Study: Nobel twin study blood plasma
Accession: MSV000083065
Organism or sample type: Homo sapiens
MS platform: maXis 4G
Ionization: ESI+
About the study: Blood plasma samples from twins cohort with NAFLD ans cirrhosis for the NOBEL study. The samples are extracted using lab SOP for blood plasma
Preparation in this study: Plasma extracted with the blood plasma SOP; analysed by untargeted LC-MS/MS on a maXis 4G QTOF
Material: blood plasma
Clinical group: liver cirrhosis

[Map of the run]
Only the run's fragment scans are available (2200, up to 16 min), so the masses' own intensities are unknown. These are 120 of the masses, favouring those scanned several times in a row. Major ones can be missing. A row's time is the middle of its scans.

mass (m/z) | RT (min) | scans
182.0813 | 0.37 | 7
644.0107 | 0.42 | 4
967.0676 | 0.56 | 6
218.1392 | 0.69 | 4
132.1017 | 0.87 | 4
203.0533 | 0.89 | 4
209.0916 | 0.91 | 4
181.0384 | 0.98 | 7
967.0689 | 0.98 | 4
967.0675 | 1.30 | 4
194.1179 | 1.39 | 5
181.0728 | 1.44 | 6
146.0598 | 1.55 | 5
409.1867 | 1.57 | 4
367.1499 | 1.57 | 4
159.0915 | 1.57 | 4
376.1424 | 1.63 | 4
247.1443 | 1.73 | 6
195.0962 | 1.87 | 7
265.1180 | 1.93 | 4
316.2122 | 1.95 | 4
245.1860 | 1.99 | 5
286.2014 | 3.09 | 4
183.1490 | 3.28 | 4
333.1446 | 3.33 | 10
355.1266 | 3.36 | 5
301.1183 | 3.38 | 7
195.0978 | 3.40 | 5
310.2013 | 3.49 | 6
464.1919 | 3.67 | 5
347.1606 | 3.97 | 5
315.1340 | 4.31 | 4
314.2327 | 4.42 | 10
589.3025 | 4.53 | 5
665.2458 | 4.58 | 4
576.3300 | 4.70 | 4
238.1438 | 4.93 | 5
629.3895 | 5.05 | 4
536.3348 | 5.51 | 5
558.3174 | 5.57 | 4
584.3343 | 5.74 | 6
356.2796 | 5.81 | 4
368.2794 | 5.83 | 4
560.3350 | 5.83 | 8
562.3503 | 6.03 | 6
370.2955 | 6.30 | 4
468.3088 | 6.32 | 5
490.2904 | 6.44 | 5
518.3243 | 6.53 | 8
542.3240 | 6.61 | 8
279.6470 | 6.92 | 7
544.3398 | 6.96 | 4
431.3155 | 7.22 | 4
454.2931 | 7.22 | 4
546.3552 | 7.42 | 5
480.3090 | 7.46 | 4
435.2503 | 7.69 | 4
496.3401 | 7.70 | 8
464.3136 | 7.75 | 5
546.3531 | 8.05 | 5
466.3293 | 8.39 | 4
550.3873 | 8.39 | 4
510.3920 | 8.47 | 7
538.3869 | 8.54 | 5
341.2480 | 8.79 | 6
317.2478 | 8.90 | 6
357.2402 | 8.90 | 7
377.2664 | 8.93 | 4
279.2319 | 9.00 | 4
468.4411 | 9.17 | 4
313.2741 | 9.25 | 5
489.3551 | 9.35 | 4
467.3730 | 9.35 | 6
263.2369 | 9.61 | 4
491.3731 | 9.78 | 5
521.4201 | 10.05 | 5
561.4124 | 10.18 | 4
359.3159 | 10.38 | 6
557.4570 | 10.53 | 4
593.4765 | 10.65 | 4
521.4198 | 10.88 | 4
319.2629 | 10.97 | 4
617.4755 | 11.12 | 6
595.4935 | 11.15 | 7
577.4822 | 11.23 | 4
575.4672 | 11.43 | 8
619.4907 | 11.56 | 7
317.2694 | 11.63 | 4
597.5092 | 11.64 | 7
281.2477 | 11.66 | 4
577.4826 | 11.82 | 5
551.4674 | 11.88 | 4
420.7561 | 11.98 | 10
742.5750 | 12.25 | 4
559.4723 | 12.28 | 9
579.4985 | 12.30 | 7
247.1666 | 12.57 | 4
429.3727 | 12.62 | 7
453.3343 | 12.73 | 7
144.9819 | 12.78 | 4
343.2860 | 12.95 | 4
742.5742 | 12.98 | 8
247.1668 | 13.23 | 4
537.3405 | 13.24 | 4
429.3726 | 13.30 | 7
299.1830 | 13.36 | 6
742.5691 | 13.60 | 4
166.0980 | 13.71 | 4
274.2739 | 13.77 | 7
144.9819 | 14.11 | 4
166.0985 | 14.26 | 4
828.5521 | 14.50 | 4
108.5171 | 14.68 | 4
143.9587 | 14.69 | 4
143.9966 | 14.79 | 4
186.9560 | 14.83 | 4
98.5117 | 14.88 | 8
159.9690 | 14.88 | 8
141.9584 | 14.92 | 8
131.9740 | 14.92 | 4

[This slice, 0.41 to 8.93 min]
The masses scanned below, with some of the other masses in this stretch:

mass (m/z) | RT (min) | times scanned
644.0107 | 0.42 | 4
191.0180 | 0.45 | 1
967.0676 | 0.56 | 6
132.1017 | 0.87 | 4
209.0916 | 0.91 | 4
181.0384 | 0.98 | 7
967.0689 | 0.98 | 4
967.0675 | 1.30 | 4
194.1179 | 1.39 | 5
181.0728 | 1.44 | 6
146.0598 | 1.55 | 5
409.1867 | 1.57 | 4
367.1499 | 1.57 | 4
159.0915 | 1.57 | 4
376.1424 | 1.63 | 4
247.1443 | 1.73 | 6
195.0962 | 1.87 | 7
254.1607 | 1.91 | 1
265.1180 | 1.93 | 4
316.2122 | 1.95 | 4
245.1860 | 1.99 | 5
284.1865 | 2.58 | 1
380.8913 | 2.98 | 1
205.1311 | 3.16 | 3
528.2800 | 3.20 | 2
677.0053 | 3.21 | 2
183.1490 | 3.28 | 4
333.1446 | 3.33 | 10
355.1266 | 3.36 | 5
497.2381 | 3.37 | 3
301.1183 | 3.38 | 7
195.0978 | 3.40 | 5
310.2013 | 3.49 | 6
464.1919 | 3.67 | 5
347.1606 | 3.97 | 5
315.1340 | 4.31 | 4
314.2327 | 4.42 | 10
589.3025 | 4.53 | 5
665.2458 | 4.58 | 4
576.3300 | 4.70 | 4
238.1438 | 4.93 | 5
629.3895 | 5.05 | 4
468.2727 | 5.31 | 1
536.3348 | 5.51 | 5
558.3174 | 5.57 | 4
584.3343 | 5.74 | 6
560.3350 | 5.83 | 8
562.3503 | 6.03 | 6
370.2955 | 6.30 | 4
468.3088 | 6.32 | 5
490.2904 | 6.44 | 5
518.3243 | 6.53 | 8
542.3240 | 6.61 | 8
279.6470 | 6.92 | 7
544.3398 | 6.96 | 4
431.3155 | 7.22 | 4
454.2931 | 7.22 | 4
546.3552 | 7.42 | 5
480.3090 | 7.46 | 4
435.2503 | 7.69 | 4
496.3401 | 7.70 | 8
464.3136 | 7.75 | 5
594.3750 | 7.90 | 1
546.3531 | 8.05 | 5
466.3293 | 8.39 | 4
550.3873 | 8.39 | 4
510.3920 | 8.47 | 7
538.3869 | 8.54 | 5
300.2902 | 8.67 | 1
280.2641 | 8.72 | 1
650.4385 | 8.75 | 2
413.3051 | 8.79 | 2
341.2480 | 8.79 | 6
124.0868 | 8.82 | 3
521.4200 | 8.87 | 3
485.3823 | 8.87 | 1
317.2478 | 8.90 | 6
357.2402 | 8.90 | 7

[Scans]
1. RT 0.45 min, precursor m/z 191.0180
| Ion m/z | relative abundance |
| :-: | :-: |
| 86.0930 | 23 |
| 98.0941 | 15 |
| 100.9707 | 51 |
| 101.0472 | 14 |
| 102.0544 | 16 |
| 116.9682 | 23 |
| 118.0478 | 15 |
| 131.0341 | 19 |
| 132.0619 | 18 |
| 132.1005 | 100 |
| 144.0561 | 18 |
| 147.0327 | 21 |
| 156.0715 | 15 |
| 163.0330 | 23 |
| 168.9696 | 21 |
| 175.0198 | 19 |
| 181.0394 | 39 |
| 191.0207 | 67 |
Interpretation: Unknown.

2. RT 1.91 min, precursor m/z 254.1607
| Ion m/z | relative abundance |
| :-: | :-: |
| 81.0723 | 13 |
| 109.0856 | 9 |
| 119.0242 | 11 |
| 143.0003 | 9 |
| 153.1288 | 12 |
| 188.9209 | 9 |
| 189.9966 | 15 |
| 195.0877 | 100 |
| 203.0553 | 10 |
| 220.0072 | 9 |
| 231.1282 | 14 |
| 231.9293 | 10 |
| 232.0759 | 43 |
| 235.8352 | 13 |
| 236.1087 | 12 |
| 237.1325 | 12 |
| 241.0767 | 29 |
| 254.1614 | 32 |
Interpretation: Neutral losses: NH3 to 237.1325, C3H9N to 195.0877.

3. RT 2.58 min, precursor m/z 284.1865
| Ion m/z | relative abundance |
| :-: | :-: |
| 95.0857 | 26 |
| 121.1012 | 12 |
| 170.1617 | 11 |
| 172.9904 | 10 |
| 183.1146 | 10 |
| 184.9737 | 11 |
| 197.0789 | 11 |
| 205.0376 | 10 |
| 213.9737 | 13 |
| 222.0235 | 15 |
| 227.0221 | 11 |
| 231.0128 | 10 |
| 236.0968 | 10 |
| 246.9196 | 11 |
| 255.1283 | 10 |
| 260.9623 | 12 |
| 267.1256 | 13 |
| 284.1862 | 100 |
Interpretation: Best ion formula, uncertain: C15H26NO4+. This scan alone may not settle the call.

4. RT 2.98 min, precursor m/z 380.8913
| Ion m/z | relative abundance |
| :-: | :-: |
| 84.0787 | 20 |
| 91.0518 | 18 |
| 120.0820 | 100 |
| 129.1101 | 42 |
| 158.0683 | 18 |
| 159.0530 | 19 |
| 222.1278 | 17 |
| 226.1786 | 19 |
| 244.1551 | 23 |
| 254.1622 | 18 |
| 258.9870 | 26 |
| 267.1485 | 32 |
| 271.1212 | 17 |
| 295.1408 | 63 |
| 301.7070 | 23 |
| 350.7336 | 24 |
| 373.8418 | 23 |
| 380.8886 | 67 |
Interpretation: No annotation.

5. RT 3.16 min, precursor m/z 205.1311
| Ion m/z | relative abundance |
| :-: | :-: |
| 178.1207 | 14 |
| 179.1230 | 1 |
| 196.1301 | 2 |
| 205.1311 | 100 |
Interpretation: Composition C10H18N2NaO+; not identified further. This scan alone may not settle the call.

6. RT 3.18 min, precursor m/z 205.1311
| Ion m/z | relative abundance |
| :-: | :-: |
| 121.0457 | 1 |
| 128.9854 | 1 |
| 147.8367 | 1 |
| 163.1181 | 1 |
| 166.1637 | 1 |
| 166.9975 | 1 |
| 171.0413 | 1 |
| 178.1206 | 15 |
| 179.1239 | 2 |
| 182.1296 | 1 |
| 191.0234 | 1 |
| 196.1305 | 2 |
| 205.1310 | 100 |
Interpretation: Composition C10H18N2NaO+; not identified further. This scan alone may not settle the call.
Assigned peaks: 205.1310 C10H18N2NaO+ (precursor); 178.1206 C9H17NNaO+ (HCN lost)

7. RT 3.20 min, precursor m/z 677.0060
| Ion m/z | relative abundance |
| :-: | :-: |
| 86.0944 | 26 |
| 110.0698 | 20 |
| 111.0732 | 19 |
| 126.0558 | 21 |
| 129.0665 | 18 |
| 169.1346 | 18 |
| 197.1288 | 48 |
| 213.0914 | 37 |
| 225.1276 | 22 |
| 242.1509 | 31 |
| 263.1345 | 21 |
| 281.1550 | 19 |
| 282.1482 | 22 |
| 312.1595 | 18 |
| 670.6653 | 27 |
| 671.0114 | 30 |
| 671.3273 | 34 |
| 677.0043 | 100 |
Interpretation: No confident match or formula.

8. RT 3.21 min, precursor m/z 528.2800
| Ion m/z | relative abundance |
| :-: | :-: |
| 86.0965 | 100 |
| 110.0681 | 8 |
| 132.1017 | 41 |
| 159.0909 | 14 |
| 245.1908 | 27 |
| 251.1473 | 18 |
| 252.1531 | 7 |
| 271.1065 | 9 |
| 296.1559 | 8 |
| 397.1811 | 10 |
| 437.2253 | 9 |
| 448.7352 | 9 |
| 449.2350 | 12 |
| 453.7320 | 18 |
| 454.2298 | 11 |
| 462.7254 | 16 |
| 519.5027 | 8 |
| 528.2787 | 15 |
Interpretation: Low-mass fragments fit 159.0909 C10H11N2+, 132.1017 C6H14NO2+, 86.0965 C5H12N+. Possible markers: 86.0965 (leucine or isoleucine immonium).

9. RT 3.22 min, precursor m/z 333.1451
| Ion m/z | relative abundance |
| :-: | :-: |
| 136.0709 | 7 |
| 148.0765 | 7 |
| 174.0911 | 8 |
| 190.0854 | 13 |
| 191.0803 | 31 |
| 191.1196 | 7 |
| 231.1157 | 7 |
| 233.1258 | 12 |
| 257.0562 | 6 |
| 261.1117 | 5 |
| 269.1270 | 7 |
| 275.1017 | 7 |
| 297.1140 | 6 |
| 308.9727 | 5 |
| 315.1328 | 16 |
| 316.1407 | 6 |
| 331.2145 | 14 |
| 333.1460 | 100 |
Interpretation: Neutral losses: H2O to 315.1328.

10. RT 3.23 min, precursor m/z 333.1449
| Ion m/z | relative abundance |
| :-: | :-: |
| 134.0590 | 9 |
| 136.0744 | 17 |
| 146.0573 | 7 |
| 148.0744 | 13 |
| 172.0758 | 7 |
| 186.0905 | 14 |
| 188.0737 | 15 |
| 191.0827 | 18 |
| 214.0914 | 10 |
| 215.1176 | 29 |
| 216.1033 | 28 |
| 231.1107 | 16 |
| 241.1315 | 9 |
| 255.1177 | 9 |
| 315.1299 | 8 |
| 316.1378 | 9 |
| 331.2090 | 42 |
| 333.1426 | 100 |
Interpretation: Composition C17H21N2O5+; not identified further. This scan alone may not settle the call.

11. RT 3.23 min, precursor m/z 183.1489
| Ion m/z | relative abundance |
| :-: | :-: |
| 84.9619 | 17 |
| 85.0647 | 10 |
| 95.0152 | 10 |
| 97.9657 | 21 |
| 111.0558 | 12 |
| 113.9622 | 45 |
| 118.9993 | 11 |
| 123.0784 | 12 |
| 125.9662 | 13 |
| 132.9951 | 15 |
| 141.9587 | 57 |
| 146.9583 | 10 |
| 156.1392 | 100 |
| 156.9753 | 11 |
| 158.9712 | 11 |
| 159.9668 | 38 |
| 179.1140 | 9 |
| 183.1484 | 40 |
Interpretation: Composition C10H19N2O+; not identified further. This scan alone may not settle the call. Some main peaks are unassigned, so the spectrum may be mixed.

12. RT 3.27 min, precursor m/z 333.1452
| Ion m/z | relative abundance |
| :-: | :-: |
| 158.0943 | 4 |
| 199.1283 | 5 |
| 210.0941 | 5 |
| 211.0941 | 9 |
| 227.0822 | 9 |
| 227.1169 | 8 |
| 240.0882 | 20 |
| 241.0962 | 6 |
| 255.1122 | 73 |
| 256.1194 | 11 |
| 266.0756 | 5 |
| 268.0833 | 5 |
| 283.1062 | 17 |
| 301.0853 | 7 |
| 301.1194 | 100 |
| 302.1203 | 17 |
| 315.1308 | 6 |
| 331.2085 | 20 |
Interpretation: Best ion formula, uncertain: C17H21N2O5+. This scan alone may not settle the call.

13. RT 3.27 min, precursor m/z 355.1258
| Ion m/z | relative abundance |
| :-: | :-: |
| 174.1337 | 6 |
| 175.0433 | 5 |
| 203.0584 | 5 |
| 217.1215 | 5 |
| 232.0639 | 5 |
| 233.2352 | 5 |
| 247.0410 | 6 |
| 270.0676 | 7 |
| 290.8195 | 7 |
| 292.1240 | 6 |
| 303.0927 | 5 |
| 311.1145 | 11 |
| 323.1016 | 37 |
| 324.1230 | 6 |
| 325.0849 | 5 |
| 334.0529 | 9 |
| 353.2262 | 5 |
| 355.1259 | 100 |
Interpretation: Best ion formula, uncertain: C17H20N2NaO5+. This scan alone may not settle the call.

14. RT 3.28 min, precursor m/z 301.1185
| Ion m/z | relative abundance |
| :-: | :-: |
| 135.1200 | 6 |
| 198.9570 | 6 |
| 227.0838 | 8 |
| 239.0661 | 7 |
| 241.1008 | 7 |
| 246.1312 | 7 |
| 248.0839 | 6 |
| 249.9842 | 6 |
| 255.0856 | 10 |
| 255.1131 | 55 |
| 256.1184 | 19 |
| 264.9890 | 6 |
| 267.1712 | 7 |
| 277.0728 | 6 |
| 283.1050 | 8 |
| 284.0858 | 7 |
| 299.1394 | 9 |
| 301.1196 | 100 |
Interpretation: Neutral losses: CH2O2 to 255.1131.

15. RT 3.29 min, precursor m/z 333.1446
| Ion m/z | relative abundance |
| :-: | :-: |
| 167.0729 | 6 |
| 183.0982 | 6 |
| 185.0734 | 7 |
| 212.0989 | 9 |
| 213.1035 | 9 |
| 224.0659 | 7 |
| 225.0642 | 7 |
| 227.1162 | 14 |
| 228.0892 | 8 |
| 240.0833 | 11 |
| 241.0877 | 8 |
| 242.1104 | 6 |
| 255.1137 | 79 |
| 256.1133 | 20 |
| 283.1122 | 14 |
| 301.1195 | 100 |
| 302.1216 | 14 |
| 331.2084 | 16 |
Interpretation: Best ion formula, uncertain: C17H21N2O5+. This scan alone may not settle the call.

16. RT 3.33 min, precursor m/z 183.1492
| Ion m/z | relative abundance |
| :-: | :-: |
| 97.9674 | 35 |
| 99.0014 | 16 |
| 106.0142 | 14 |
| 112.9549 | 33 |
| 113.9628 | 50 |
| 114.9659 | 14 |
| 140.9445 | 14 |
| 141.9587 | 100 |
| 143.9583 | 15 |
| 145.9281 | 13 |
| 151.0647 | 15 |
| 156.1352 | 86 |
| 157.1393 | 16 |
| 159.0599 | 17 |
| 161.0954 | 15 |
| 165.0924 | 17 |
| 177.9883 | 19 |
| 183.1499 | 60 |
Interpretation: Composition C10H19N2O+; not identified further. This scan alone may not settle the call. Some main peaks are unassigned, so the spectrum may be mixed.

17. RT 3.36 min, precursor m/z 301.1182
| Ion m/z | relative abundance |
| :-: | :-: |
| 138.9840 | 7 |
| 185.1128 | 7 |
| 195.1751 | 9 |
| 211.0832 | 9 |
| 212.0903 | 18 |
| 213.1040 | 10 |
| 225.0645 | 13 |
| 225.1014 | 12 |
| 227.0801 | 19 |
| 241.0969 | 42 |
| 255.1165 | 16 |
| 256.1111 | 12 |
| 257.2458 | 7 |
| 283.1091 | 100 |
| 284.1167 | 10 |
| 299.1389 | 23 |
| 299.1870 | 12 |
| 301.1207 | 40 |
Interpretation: Likely formula C16H16N2O4 ([M+H]+, ion C16H17N2O4+).

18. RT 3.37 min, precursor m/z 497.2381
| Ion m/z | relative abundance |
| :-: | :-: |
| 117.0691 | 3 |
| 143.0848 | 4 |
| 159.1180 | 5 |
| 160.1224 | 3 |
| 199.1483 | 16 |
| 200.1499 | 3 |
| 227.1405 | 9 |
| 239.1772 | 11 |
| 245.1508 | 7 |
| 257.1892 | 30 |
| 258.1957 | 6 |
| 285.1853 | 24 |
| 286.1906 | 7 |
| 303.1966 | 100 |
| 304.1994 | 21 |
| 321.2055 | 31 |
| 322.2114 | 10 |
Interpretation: Composition C25H37O10+; not identified further. This scan alone may not settle the call.

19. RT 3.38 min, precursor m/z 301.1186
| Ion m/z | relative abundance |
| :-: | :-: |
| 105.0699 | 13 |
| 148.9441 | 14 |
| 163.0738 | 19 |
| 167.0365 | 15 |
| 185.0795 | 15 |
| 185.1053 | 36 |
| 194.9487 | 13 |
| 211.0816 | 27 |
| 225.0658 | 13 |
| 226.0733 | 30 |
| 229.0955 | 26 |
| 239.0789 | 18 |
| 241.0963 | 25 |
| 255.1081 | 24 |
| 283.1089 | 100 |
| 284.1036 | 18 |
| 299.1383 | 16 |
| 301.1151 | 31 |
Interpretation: Best ion formula, uncertain: C16H17N2O4+.

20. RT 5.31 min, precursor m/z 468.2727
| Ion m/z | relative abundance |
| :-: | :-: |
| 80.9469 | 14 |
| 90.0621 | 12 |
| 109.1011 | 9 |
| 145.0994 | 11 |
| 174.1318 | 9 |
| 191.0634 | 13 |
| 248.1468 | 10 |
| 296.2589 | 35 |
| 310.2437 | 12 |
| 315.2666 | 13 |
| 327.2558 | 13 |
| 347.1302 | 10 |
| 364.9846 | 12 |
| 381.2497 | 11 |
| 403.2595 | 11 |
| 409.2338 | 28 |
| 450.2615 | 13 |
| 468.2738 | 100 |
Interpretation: Neutral losses: H2O to 450.2615. Low-mass fragments fit 109.1011 C8H13+.

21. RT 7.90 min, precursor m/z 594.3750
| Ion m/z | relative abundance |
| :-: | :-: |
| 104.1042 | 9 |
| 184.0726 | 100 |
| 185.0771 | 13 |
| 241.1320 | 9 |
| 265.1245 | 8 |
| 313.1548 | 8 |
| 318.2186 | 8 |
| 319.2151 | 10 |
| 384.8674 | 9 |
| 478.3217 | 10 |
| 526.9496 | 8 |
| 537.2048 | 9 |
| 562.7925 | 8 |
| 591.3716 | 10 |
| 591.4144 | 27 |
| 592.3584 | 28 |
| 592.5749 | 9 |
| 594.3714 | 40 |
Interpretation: A weak lead: PC 21:1;O, C29H56NO9P, [M+H]+. This scan alone may not settle the call.
Assigned peaks: 594.3714 C29H57NO9P+ (precursor); 318.2186 C16H33NO3P+; 313.1548 C16H26O4P+; 184.0726 C5H15NO4P+

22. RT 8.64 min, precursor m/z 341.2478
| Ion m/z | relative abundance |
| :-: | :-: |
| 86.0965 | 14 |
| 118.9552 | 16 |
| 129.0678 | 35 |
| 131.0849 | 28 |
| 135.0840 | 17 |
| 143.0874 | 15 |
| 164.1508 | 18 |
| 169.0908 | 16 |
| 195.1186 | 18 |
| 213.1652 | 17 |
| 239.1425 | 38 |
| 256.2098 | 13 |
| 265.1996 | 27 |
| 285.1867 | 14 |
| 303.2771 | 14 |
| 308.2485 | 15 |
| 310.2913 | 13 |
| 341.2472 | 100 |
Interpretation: Low-mass fragments fit 131.0849 C10H11+, 86.0965 C5H12N+.

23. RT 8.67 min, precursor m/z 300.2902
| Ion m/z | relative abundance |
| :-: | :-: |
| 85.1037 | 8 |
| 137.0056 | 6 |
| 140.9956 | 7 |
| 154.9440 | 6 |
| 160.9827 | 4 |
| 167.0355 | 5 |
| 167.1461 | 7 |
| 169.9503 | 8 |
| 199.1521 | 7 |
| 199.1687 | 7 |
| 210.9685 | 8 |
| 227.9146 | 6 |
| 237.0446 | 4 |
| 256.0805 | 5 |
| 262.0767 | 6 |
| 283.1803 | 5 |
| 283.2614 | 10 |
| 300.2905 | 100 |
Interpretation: Best ion formula, uncertain: C18H38NO2+.

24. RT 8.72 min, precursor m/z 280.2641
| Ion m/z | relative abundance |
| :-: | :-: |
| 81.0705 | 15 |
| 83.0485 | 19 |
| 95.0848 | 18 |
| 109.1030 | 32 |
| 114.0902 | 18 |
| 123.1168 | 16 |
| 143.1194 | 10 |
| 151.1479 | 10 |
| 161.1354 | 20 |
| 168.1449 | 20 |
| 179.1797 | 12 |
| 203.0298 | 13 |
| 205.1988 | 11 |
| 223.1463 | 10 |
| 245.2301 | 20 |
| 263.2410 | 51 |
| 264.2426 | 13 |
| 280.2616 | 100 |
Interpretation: Best ion formula, uncertain: C18H34NO+.

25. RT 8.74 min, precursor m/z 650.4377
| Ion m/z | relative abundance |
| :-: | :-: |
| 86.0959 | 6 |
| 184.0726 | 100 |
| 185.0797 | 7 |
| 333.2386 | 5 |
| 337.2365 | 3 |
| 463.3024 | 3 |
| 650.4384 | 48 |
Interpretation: A weak lead: PC 25:1;O, C33H64NO9P, [M+H]+.
Assigned peaks: 650.4384 C33H65NO9P+ (precursor); 185.0797 C9H13O4+; 184.0726 C5H15NO4P+; 86.0959 C5H12N+

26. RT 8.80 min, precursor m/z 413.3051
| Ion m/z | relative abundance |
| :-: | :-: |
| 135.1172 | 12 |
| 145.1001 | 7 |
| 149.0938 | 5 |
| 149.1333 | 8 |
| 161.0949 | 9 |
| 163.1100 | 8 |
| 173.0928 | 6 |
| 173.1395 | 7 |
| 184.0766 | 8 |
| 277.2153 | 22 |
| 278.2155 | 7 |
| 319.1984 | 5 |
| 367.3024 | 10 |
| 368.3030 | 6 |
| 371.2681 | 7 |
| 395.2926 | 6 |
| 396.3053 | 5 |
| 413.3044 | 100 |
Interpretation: Neutral losses: H2O to 395.2926. Low-mass fragments fit 173.1395 C7H17N4O+.

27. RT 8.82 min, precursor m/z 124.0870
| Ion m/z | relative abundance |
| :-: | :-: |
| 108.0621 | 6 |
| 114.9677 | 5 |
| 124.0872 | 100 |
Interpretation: Best ion formula, uncertain: C6H10N3+. This scan alone may not settle the call.

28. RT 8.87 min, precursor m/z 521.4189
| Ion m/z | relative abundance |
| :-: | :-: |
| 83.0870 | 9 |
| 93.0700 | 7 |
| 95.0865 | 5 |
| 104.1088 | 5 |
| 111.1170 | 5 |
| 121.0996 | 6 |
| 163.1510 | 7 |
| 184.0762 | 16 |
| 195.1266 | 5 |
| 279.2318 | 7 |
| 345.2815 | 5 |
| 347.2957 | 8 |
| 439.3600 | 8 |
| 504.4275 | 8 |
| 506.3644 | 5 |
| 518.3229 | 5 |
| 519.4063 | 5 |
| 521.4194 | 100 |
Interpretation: Low-mass fragments fit 111.1170 C8H15+, 93.0700 C7H9+.

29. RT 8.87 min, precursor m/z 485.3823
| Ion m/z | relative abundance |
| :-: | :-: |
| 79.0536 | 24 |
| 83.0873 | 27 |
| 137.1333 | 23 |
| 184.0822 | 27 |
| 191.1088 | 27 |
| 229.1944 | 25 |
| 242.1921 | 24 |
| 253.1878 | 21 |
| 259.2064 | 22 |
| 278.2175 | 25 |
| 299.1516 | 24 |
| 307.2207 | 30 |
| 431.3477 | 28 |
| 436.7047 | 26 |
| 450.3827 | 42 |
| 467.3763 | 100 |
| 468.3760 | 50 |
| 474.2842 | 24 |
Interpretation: Best ion formula, uncertain: C28H53O6+. This scan alone may not settle the call. Some main peaks are unassigned, so the spectrum may be mixed.

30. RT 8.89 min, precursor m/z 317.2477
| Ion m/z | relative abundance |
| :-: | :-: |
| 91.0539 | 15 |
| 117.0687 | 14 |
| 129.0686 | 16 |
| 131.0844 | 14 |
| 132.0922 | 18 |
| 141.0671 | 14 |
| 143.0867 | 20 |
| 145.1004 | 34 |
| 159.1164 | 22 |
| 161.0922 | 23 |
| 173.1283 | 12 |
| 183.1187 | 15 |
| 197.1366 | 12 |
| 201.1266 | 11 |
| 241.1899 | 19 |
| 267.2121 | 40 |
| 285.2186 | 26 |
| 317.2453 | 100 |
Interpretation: Best ion formula, uncertain: C21H33O2+.

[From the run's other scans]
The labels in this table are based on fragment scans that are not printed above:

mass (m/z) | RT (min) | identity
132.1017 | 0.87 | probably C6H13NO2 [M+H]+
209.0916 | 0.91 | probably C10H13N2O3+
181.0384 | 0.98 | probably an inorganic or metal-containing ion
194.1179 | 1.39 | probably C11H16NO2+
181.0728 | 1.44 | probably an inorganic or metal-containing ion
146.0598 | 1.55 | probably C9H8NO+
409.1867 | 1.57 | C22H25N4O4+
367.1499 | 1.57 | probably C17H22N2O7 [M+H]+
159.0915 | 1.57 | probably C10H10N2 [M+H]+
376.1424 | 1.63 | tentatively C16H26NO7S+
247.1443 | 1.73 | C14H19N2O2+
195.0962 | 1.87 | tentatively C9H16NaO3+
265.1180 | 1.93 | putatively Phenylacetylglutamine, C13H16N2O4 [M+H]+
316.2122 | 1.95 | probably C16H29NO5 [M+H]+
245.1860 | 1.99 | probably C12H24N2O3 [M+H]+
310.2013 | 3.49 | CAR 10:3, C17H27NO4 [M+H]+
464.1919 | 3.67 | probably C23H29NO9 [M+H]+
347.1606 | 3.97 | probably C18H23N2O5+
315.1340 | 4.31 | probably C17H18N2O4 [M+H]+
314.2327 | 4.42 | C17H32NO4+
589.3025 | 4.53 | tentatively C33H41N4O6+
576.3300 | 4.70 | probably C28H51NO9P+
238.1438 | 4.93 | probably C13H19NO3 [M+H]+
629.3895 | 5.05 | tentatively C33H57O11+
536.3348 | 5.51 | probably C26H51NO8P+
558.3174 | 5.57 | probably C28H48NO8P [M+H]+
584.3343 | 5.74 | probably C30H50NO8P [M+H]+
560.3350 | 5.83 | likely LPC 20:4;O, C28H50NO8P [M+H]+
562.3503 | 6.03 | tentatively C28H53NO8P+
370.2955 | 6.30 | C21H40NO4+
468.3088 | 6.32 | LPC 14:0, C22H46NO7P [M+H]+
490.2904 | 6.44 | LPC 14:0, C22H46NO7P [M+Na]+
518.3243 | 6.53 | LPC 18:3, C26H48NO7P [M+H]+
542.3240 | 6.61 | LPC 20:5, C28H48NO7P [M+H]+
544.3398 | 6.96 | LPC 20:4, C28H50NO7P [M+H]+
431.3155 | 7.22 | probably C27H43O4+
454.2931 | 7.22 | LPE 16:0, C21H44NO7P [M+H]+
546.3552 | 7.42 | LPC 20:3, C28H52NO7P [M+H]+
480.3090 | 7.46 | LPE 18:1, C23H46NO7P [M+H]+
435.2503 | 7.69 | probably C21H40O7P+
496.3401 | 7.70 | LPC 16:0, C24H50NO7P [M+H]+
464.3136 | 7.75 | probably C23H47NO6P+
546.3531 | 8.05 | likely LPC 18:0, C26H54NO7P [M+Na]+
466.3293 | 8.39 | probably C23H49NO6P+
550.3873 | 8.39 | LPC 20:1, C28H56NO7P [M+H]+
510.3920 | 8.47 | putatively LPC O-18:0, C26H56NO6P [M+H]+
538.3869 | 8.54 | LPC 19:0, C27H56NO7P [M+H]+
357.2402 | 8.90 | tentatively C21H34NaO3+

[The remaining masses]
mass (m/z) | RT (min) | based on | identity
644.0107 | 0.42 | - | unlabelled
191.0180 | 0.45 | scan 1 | unlabelled
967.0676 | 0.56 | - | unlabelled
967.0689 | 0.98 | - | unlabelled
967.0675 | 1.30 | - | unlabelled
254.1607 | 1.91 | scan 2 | unlabelled
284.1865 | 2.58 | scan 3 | tentatively C15H26NO4+
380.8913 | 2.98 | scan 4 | unlabelled
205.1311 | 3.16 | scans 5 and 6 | probably C10H18N2NaO+
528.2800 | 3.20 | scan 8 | unlabelled
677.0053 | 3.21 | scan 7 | unlabelled
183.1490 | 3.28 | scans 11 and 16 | probably C10H19N2O+ (the spectrum may be mixed)
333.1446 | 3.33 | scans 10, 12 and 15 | probably C17H21N2O5+
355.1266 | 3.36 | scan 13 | tentatively C17H20N2NaO5+
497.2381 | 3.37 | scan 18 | probably C25H37O10+
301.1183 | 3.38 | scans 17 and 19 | probably C16H16N2O4 [M+H]+
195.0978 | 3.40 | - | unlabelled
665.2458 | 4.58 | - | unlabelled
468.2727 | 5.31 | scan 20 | unlabelled
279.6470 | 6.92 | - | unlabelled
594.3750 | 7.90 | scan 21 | tentatively PC 21:1;O, C29H56NO9P [M+H]+
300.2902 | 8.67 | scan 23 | tentatively C18H38NO2+
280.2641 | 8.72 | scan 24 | tentatively C18H34NO+
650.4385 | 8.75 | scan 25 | tentatively PC 25:1;O, C33H64NO9P [M+H]+
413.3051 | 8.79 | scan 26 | unlabelled
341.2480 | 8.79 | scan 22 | unlabelled
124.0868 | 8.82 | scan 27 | tentatively C6H10N3+
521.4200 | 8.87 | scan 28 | unlabelled
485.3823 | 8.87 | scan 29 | tentatively C28H53O6+ (the spectrum may be mixed)
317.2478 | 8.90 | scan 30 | tentatively C21H33O2+